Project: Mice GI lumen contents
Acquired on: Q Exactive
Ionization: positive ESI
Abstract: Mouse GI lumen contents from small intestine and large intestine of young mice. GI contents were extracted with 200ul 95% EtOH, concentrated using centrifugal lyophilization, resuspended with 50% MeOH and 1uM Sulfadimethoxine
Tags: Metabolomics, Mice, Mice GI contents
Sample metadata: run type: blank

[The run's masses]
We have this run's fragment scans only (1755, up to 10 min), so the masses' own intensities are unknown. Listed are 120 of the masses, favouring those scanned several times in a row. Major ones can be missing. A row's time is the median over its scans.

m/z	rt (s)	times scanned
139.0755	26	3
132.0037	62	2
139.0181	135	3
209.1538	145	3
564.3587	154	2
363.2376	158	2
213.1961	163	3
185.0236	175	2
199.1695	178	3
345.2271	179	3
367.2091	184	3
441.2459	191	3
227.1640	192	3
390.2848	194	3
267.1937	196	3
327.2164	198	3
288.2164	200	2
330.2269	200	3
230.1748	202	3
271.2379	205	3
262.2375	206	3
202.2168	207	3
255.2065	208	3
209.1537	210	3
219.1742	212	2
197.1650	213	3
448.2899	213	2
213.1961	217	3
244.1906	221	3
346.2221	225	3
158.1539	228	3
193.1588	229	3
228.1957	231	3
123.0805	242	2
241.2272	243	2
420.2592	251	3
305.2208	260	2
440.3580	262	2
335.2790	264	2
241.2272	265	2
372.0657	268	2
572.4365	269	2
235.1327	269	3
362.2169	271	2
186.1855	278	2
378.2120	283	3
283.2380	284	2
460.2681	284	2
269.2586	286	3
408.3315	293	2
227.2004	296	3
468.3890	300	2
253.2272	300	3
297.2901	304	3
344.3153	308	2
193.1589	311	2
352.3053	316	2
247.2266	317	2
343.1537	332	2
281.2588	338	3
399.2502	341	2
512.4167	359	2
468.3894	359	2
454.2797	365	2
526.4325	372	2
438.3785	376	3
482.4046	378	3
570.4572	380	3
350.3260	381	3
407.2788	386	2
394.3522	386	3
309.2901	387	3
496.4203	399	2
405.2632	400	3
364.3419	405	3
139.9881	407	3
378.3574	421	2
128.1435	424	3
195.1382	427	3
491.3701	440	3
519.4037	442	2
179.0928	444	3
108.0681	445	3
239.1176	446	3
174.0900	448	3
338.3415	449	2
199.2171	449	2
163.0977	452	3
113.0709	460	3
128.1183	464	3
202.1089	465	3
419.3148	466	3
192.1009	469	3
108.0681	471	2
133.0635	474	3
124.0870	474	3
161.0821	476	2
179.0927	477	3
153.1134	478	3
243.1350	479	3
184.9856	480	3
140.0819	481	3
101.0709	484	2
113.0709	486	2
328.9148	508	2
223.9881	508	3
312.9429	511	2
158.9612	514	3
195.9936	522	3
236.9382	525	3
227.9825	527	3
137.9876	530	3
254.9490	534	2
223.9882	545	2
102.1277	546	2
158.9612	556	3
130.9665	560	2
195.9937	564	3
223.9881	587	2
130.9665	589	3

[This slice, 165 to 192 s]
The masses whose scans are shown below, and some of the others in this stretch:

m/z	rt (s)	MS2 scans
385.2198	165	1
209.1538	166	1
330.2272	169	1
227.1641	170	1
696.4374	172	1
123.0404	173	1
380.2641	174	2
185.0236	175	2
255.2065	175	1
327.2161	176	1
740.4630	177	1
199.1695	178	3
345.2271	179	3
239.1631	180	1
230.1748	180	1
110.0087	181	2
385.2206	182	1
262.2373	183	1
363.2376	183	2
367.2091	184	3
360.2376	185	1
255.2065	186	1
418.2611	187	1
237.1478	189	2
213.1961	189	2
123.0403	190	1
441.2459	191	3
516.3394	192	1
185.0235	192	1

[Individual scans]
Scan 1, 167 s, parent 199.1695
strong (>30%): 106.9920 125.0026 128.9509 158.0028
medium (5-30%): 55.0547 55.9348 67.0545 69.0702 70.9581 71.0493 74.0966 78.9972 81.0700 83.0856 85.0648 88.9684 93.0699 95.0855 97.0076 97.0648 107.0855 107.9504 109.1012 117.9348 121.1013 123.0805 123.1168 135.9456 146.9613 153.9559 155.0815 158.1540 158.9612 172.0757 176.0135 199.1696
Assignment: C12H23O2+; most likely C12H22O2 as [M+H]+. No structure assigned. Much of the strong signal is not assigned to this ion.

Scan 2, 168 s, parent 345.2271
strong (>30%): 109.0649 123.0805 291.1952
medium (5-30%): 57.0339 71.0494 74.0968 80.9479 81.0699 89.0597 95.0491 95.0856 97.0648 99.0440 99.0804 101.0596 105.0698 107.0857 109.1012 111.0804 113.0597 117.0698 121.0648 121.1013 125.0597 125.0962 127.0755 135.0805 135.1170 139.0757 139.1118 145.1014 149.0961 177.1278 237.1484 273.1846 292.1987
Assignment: [M+H]+ of C18H32O6; a weak lead is delta14-9-PhytoF, CCC(O)C=CC(O)C1CC(O)C(CCCCCCCC(=O)O)O1 or something close to it. Confidence 0.60.
Chance of each structure for C18H32O6 [M+H]+:
  0.10 delta14-9-PhytoF, CCC(O)C=CC(O)C1CC(O)C(CCCCCCCC(=O)O)O1
  0.05 delta14-10-PhytoF, CCC(O)C=CC1OC(C(O)CCCCCCCC(=O)O)CC1O
  0.04 FA 18:2+4O, CCC(O)C1CC(O)C(C=CC(O)CCCCCCCC(=O)O)O1
  0.03 delta10-13-PhytoF, CCC1OC(C(O)C=CC(O)CCCCCCCC(=O)O)CC1O
  0.78 none of these
Assigned peaks:
  57.0339 C3H5O+
  71.0494 C4H7O+
  81.0699 C6H9+
  89.0597 C4H9O2+
  95.0491 C6H7O+
  95.0856 C7H11+
  97.0648 C6H9O+
  99.0440 C5H7O2+
  99.0804 C6H11O+
  101.0596 C5H9O2+
  105.0698 C8H9+
  107.0857 C8H11+
  109.0649 C7H9O+
  109.1012 C8H13+
  111.0804 C7H11O+
  113.0597 C6H9O2+
  117.0698 C9H9+
  121.0648 C8H9O+
  123.0805 C8H11O+
  125.0597 C7H9O2+
  125.0962 C8H13O+
  127.0755 C7H11O2+
  135.0805 C9H11O+
  135.1170 C10H15+
  139.0757 C8H11O2+
  139.1118 C9H15O+
  145.1014 C11H13+
  149.0961 C10H13O+
  177.1278 C12H17O+
  273.1846 C18H25O2+
  291.1952 C18H27O3+ loss of 3 H2O

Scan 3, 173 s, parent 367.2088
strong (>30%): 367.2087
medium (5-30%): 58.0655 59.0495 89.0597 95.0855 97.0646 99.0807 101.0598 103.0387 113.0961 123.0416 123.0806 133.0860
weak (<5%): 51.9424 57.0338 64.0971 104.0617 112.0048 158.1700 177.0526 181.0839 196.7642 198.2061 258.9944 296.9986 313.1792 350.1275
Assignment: Tentative composition C18H32NaO6+. Confidence 0.60.
Chance of each structure for C18H32O6 [M+Na]+:
  0.10 2-(2-dodecanoyloxypropanoyloxy)propanoic acid, CCCCCCCCCCCC(=O)OC(C)C(=O)OC(C)C(=O)O
  0.90 none of these
Assigned peaks:
  57.0338 C3H5O+
  59.0495 C3H7O+
  89.0597 C4H9O2+
  95.0855 C7H11+
  97.0646 C6H9O+
  99.0807 C6H11O+
  101.0598 C5H9O2+
  103.0387 C4H7O3+
  104.0617 C8H8+•
  113.0961 C7H13O+
  123.0416 C5H8NaO2+
  123.0806 C8H11O+
  133.0860 C6H13O3+
  177.0526 C8H10NaO3+ loss of C10H22O3
  181.0839 C8H14NaO3+ loss of C10H18O3
  367.2087 C18H32NaO6+ precursor

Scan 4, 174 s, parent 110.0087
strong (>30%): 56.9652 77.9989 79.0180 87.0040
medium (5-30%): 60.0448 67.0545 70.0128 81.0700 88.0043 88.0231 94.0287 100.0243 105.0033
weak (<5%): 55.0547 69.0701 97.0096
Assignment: Probably not a sample metabolite as such: magnesium adduct ion, MgC3H4NO2+. Confidence 0.94.

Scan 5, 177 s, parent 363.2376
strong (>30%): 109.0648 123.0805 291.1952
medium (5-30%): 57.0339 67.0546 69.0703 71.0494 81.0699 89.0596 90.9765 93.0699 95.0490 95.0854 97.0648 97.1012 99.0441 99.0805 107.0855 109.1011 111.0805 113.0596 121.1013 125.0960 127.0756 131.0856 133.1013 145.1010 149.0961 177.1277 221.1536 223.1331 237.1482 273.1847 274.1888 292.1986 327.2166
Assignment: C18H35O7+; most likely C18H34O7 as [M+H]+. No structure assigned. Confidence 0.79.
Assigned peaks:
  57.0339 C3H5O+
  67.0546 C5H7+
  69.0703 C5H9+
  71.0494 C4H7O+
  81.0699 C6H9+
  89.0596 C4H9O2+
  93.0699 C7H9+
  95.0490 C6H7O+
  95.0854 C7H11+
  97.0648 C6H9O+
  97.1012 C7H13+
  99.0441 C5H7O2+
  99.0805 C6H11O+
  107.0855 C8H11+
  109.0648 C7H9O+
  109.1011 C8H13+
  111.0805 C7H11O+
  113.0596 C6H9O2+
  123.0805 C8H11O+
  125.0960 C8H13O+
  127.0756 C7H11O2+
  131.0856 C10H11+
  133.1013 C10H13+
  145.1010 C11H13+
  149.0961 C10H13O+
  177.1277 C12H17O+
  273.1847 C18H25O2+
  291.1952 C18H27O3+
  327.2166 C18H31O5+ loss of 2 H2O

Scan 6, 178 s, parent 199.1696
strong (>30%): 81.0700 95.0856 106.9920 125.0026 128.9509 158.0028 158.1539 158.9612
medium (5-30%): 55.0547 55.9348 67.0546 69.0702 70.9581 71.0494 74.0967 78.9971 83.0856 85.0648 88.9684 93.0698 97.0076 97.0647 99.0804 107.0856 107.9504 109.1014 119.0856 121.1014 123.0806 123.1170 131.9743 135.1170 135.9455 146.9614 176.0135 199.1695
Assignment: C12H23O2+; most likely C12H22O2 as [M+H]+. No structure assigned. Much of the strong signal is not assigned to this ion.

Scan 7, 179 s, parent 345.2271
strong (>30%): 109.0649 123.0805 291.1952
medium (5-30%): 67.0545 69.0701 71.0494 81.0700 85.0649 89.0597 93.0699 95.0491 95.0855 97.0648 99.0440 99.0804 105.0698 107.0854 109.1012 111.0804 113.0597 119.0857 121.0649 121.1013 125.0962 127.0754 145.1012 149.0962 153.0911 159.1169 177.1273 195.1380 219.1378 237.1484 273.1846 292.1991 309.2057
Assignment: Elutes with scan 5, and the two masses fit one molecule, C18H34O7, as [M+H]+ there and [M+H-H2O]+ here. From this scan alone: [M+H]+ of C18H32O6; a weak lead is delta14-9-PhytoF, CCC(O)C=CC(O)C1CC(O)C(CCCCCCCC(=O)O)O1 or something close to it. Confidence 0.61.
Chance of each structure for C18H32O6 [M+H]+:
  0.10 delta14-9-PhytoF, CCC(O)C=CC(O)C1CC(O)C(CCCCCCCC(=O)O)O1
  0.05 delta14-10-PhytoF, CCC(O)C=CC1OC(C(O)CCCCCCCC(=O)O)CC1O
  0.04 FA 18:2+4O, CCC(O)C1CC(O)C(C=CC(O)CCCCCCCC(=O)O)O1
  0.03 delta10-13-PhytoF, CCC1OC(C(O)C=CC(O)CCCCCCCC(=O)O)CC1O
  0.78 none of these
Assigned peaks:
  67.0545 C5H7+
  69.0701 C5H9+
  71.0494 C4H7O+
  81.0700 C6H9+
  85.0649 C5H9O+
  89.0597 C4H9O2+
  93.0699 C7H9+
  95.0491 C6H7O+
  95.0855 C7H11+
  97.0648 C6H9O+
  99.0440 C5H7O2+
  99.0804 C6H11O+
  105.0698 C8H9+
  107.0854 C8H11+
  109.0649 C7H9O+
  109.1012 C8H13+
  111.0804 C7H11O+
  113.0597 C6H9O2+
  119.0857 C9H11+
  121.0649 C8H9O+
  123.0805 C8H11O+
  125.0962 C8H13O+
  127.0754 C7H11O2+
  145.1012 C11H13+
  149.0962 C10H13O+
  153.0911 C9H13O2+ loss of C9H20O4
  159.1169 C12H15+
  177.1273 C12H17O+
  195.1380 C12H19O2+ loss of C6H14O4
  273.1846 C18H25O2+
  291.1952 C18H27O3+ loss of 3 H2O
  309.2057 C18H29O4+ loss of 2 H2O

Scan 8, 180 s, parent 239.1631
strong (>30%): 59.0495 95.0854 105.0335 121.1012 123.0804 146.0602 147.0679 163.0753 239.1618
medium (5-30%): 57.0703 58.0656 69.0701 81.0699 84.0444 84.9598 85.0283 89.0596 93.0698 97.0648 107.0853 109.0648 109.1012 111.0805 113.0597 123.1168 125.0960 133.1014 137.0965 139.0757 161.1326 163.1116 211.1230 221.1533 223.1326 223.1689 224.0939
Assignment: Precursor loses H2O to 221.1533. Small ions: 163.1116 C11H15O+, 161.1326 C12H17+, 139.0757 C8H11O2+, 137.0965 C9H13O+, 133.1014 C10H13+, 125.0960 C8H13O+, 123.0804 C8H11O+, 113.0597 C6H9O2+, 111.0805 C7H11O+, 109.1012 C8H13+, 109.0648 C7H9O+, 107.0853 C8H11+, 97.0648 C6H9O+, 95.0854 C7H11+, 93.0698 C7H9+, 89.0596 C4H9O2+, 85.0283 C4H5O2+, 81.0699 C6H9+, 69.0701 C5H9+, 59.0495 C3H7O+, 58.0656 C3H8N+, 57.0703 C4H9+. Often a marker: 89.0596 (polyethylene glycol unit); isomers are possible.

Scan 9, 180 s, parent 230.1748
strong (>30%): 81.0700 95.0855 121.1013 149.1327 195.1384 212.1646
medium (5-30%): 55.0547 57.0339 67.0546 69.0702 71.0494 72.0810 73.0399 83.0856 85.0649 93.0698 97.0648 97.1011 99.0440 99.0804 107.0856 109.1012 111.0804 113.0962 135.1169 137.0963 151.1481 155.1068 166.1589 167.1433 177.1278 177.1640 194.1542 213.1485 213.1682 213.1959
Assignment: The ion is C12H24NO3+. Confidence 0.99.
Assigned peaks:
  55.0547 C4H7+ loss of C8H17NO3
  57.0339 C3H5O+ loss of C9H19NO2
  67.0546 C5H7+ loss of C7H17NO3
  69.0702 C5H9+ loss of C7H15NO3
  71.0494 C4H7O+ loss of C8H17NO2
  81.0700 C6H9+ loss of C6H15NO3
  83.0856 C6H11+ loss of C6H13NO3
  85.0649 C5H9O+ loss of C7H15NO2
  93.0698 C7H9+
  95.0855 C7H11+ loss of C5H13NO3
  97.0648 C6H9O+ loss of C6H15NO2
  97.1011 C7H13+ loss of C5H11NO3
  99.0440 C5H7O2+ loss of C7H17NO
  99.0804 C6H11O+ loss of C6H13NO2
  107.0856 C8H11+
  109.1012 C8H13+ loss of C4H11NO3
  111.0804 C7H11O+ loss of C5H13NO2
  113.0962 C7H13O+ loss of C5H11NO2
  135.1169 C10H15+
  137.0963 C9H13O+
  149.1327 C11H17+
  151.1481 C11H19+ loss of CH5NO3
  155.1068 C9H15O2+ loss of C3H9NO
  166.1589 C11H20N+ loss of CH2O2 + H2O
  167.1433 C11H19O+ loss of CH5NO2
  177.1278 C12H17O+ loss of 2 H2O + NH3
  194.1542 C12H20NO+ loss of 2 H2O
  195.1384 C12H19O2+ loss of H2O + NH3
  212.1646 C12H22NO2+ loss of H2O
  213.1485 C12H21O3+ loss of NH3

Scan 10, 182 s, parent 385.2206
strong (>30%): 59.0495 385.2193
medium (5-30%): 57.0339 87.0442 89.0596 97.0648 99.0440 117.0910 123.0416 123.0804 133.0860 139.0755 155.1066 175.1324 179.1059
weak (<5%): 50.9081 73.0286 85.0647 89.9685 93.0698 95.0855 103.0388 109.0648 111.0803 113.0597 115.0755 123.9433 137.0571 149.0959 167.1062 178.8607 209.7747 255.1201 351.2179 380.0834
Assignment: Appears at about the same time as scan 5, and the two masses fit one molecule, C18H34O7, as [M+H]+ there and [M+Na]+ here. From this scan alone: Candidate ion formulas, none certain: C20H33O7+, score 0.18. Small ions: 155.1066 C9H15O2+, 149.0959 C10H13O+, 139.0755 C8H11O2+, 133.0860 C6H13O3+, 123.0804 C8H11O+, 117.0910 C6H13O2+, 115.0755 C6H11O2+, 113.0597 C6H9O2+, 111.0803 C7H11O+, 109.0648 C7H9O+, 103.0388 C4H7O3+, 99.0440 C5H7O2+, 97.0648 C6H9O+, 93.0698 C7H9+, 89.0596 C4H9O2+, 87.0442 C4H7O2+, 85.0647 C5H9O+, 73.0286 C3H5O2+, 59.0495 C3H7O+, 57.0339 C3H5O+. Often a marker: 133.0860 (polyethylene glycol unit), 89.0596 (polyethylene glycol unit); isomers are possible.

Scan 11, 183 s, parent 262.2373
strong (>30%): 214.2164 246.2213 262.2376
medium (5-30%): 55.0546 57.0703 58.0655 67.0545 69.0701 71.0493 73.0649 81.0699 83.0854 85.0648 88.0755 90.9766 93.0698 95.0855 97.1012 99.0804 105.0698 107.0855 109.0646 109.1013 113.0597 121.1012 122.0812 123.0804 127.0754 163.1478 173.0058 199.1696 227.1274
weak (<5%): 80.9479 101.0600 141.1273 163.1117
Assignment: Tentative composition C14H32NO3+. Confidence 0.65.
Assigned peaks:
  55.0546 C4H7+
  57.0703 C4H9+
  67.0545 C5H7+
  69.0701 C5H9+
  71.0493 C4H7O+
  73.0649 C4H9O+ loss of C10H23NO2
  81.0699 C6H9+
  83.0854 C6H11+
  85.0648 C5H9O+
  93.0698 C7H9+
  95.0855 C7H11+
  97.1012 C7H13+
  99.0804 C6H11O+
  101.0600 C5H9O2+
  105.0698 C8H9+
  107.0855 C8H11+
  109.0646 C7H9O+
  109.1013 C8H13+
  113.0597 C6H9O2+
  123.0804 C8H11O+
  127.0754 C7H11O2+
  141.1273 C9H17O+
  163.1478 C12H19+
  199.1696 C12H23O2+
  214.2164 C13H28NO+ loss of CH4O2
  262.2376 C14H32NO3+ precursor

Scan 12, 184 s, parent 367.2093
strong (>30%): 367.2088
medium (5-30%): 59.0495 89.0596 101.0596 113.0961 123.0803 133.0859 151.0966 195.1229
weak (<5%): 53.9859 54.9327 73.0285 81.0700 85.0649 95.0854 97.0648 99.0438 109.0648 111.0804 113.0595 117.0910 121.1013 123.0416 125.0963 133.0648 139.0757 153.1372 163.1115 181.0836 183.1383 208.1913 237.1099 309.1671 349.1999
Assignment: C18H32NaO6+; most likely C18H32O6 as [M+Na]+. No structure assigned. Confidence 0.84.
Assigned peaks:
  59.0495 C3H7O+
  73.0285 C3H5O2+
  81.0700 C6H9+
  85.0649 C5H9O+
  89.0596 C4H9O2+
  95.0854 C7H11+
  97.0648 C6H9O+
  99.0438 C5H7O2+
  101.0596 C5H9O2+
  109.0648 C7H9O+
  111.0804 C7H11O+
  113.0595 C6H9O2+
  113.0961 C7H13O+
  117.0910 C6H13O2+
  123.0416 C5H8NaO2+
  123.0803 C8H11O+
  125.0963 C8H13O+
  133.0648 C9H9O+
  133.0859 C6H13O3+
  139.0757 C8H11O2+
  151.0966 C6H15O4+
  163.1115 C11H15O+
  181.0836 C8H14NaO3+ loss of C10H18O3
  183.1383 C11H19O2+ loss of C7H13NaO4
  195.1229 C8H19O5+ loss of C10H13NaO
  237.1099 C11H18NaO4+ loss of C7H14O2
  309.1671 C15H26NaO5+ loss of C3H6O
  367.2088 C18H32NaO6+ precursor

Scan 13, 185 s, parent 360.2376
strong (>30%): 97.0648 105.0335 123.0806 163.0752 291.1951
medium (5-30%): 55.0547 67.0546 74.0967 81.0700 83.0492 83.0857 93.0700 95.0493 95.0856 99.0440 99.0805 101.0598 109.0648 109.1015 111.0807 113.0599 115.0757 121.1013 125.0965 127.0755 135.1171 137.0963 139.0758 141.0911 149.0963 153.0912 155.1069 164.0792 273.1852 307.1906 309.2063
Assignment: Tentative composition C18H34NO6+. Confidence 0.60.
Assigned peaks:
  55.0547 C4H7+
  67.0546 C5H7+
  74.0967 C4H12N+
  81.0700 C6H9+
  83.0492 C5H7O+
  83.0857 C6H11+
  93.0700 C7H9+
  95.0493 C6H7O+
  95.0856 C7H11+
  97.0648 C6H9O+
  99.0440 C5H7O2+
  99.0805 C6H11O+
  101.0598 C5H9O2+
  105.0335 C7H5O+
  109.0648 C7H9O+
  109.1015 C8H13+
  111.0807 C7H11O+
  113.0599 C6H9O2+
  115.0757 C6H11O2+
  123.0806 C8H11O+
  125.0965 C8H13O+
  127.0755 C7H11O2+
  135.1171 C10H15+
  137.0963 C9H13O+
  139.0758 C8H11O2+
  141.0911 C8H13O2+
  149.0963 C10H13O+
  153.0912 C9H13O2+
  155.1069 C9H15O2+
  163.0752 C10H11O2+
  307.1906 C18H27O4+ loss of 2 H2O + NH3

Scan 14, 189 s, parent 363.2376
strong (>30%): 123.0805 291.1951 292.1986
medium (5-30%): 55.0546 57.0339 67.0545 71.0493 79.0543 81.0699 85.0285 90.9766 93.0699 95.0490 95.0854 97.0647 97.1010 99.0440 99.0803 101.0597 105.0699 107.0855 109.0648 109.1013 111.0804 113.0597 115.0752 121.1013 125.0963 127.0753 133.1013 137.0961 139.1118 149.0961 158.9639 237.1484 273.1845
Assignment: C18H35O7+; most likely C18H34O7 as [M+H]+. No structure assigned. Confidence 0.91.
Assigned peaks:
  55.0546 C4H7+
  57.0339 C3H5O+
  67.0545 C5H7+
  71.0493 C4H7O+
  79.0543 C6H7+
  81.0699 C6H9+
  85.0285 C4H5O2+
  93.0699 C7H9+
  95.0490 C6H7O+
  95.0854 C7H11+
  97.0647 C6H9O+
  97.1010 C7H13+
  99.0440 C5H7O2+
  99.0803 C6H11O+
  101.0597 C5H9O2+
  105.0699 C8H9+
  107.0855 C8H11+
  109.0648 C7H9O+
  109.1013 C8H13+
  111.0804 C7H11O+
  113.0597 C6H9O2+
  115.0752 C6H11O2+
  123.0805 C8H11O+
  125.0963 C8H13O+
  127.0753 C7H11O2+
  133.1013 C10H13+
  137.0961 C9H13O+
  139.1118 C9H15O+
  149.0961 C10H13O+
  273.1845 C18H25O2+
  291.1951 C18H27O3+

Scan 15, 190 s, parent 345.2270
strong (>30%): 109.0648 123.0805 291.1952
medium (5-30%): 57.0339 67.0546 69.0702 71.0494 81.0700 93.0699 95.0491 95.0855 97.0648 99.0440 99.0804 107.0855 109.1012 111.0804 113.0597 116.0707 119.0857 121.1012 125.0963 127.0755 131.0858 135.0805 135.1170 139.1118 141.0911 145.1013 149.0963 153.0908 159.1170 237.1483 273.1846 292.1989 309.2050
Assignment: This mass peaks at the same time as that of scan 5, and together they fit one molecule, C18H34O7, as [M+H]+ there and [M+H-H2O]+ here. Without that clue: [M+H]+ of C18H32O6; a weak lead is delta14-9-PhytoF, CCC(O)C=CC(O)C1CC(O)C(CCCCCCCC(=O)O)O1 or something close to it. Confidence 0.61.
Chance of each structure for C18H32O6 [M+H]+:
  0.10 delta14-9-PhytoF, CCC(O)C=CC(O)C1CC(O)C(CCCCCCCC(=O)O)O1
  0.05 delta14-10-PhytoF, CCC(O)C=CC1OC(C(O)CCCCCCCC(=O)O)CC1O
  0.04 FA 18:2+4O, CCC(O)C1CC(O)C(C=CC(O)CCCCCCCC(=O)O)O1
  0.03 delta10-13-PhytoF, CCC1OC(C(O)C=CC(O)CCCCCCCC(=O)O)CC1O
  0.78 none of these
Assigned peaks:
  57.0339 C3H5O+
  67.0546 C5H7+
  69.0702 C5H9+
  71.0494 C4H7O+
  81.0700 C6H9+
  93.0699 C7H9+
  95.0491 C6H7O+
  95.0855 C7H11+
  97.0648 C6H9O+
  99.0440 C5H7O2+
  99.0804 C6H11O+
  107.0855 C8H11+
  109.0648 C7H9O+
  109.1012 C8H13+
  111.0804 C7H11O+
  113.0597 C6H9O2+
  119.0857 C9H11+
  123.0805 C8H11O+
  125.0963 C8H13O+
  127.0755 C7H11O2+
  131.0858 C10H11+
  135.0805 C9H11O+
  135.1170 C10H15+
  139.1118 C9H15O+
  141.0911 C8H13O2+
  145.1013 C11H13+
  149.0963 C10H13O+
  153.0908 C9H13O2+ loss of C9H20O4
  159.1170 C12H15+
  273.1846 C18H25O2+
  291.1952 C18H27O3+ loss of 3 H2O
  309.2050 C18H29O4+ loss of 2 H2O

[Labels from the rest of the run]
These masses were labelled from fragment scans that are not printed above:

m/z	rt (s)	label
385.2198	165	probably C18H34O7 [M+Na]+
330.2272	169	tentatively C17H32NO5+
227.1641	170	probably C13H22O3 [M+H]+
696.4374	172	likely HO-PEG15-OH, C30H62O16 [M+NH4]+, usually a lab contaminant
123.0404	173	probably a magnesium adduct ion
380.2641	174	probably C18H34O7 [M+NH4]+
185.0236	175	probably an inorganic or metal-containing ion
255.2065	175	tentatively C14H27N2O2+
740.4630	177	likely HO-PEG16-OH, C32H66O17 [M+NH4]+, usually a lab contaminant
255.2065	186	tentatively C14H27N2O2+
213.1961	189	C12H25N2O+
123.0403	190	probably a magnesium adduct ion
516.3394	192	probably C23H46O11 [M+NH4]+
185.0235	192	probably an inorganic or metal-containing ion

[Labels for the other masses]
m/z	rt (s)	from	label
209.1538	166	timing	probably [M+H-H2O]+ of the molecule that gives 227.1641 (C13H22O3)
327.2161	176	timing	probably [M+H-H2O]+ of the molecule that gives 345.2271 (tentatively delta14-9-PhytoF or an isomer)
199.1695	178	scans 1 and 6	probably C12H22O2 [M+H]+ (the spectrum may be mixed)
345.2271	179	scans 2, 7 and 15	tentatively delta14-9-PhytoF or an isomer, C18H32O6 [M+H]+
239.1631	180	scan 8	unassigned
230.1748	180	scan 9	C12H24NO3+
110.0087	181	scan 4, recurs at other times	probably a magnesium adduct ion (perhaps background, or a peak's tail)
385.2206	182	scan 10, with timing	probably [M+Na]+ of the molecule that gives 363.2376 (C18H34O7)
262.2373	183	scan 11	tentatively C14H32NO3+
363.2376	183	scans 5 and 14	probably C18H34O7 [M+H]+
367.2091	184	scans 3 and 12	probably C18H32O6 [M+Na]+
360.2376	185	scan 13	tentatively C18H34NO6+
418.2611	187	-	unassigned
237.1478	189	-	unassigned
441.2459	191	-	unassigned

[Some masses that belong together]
- At 170 s, 2 masses probably come from one molecule, C13H22O3: 227.1641 [M+H]+ and 209.1538 [M+H-H2O]+.
- At 179 s, 2 masses probably come from one molecule, tentatively delta14-9-PhytoF or an isomer (C18H32O6): 345.2271 [M+H]+ and 327.2161 [M+H-H2O]+.
- At 183 s, 2 masses probably come from one molecule, C18H34O7: 363.2376 [M+H]+ and 385.2206 [M+Na]+.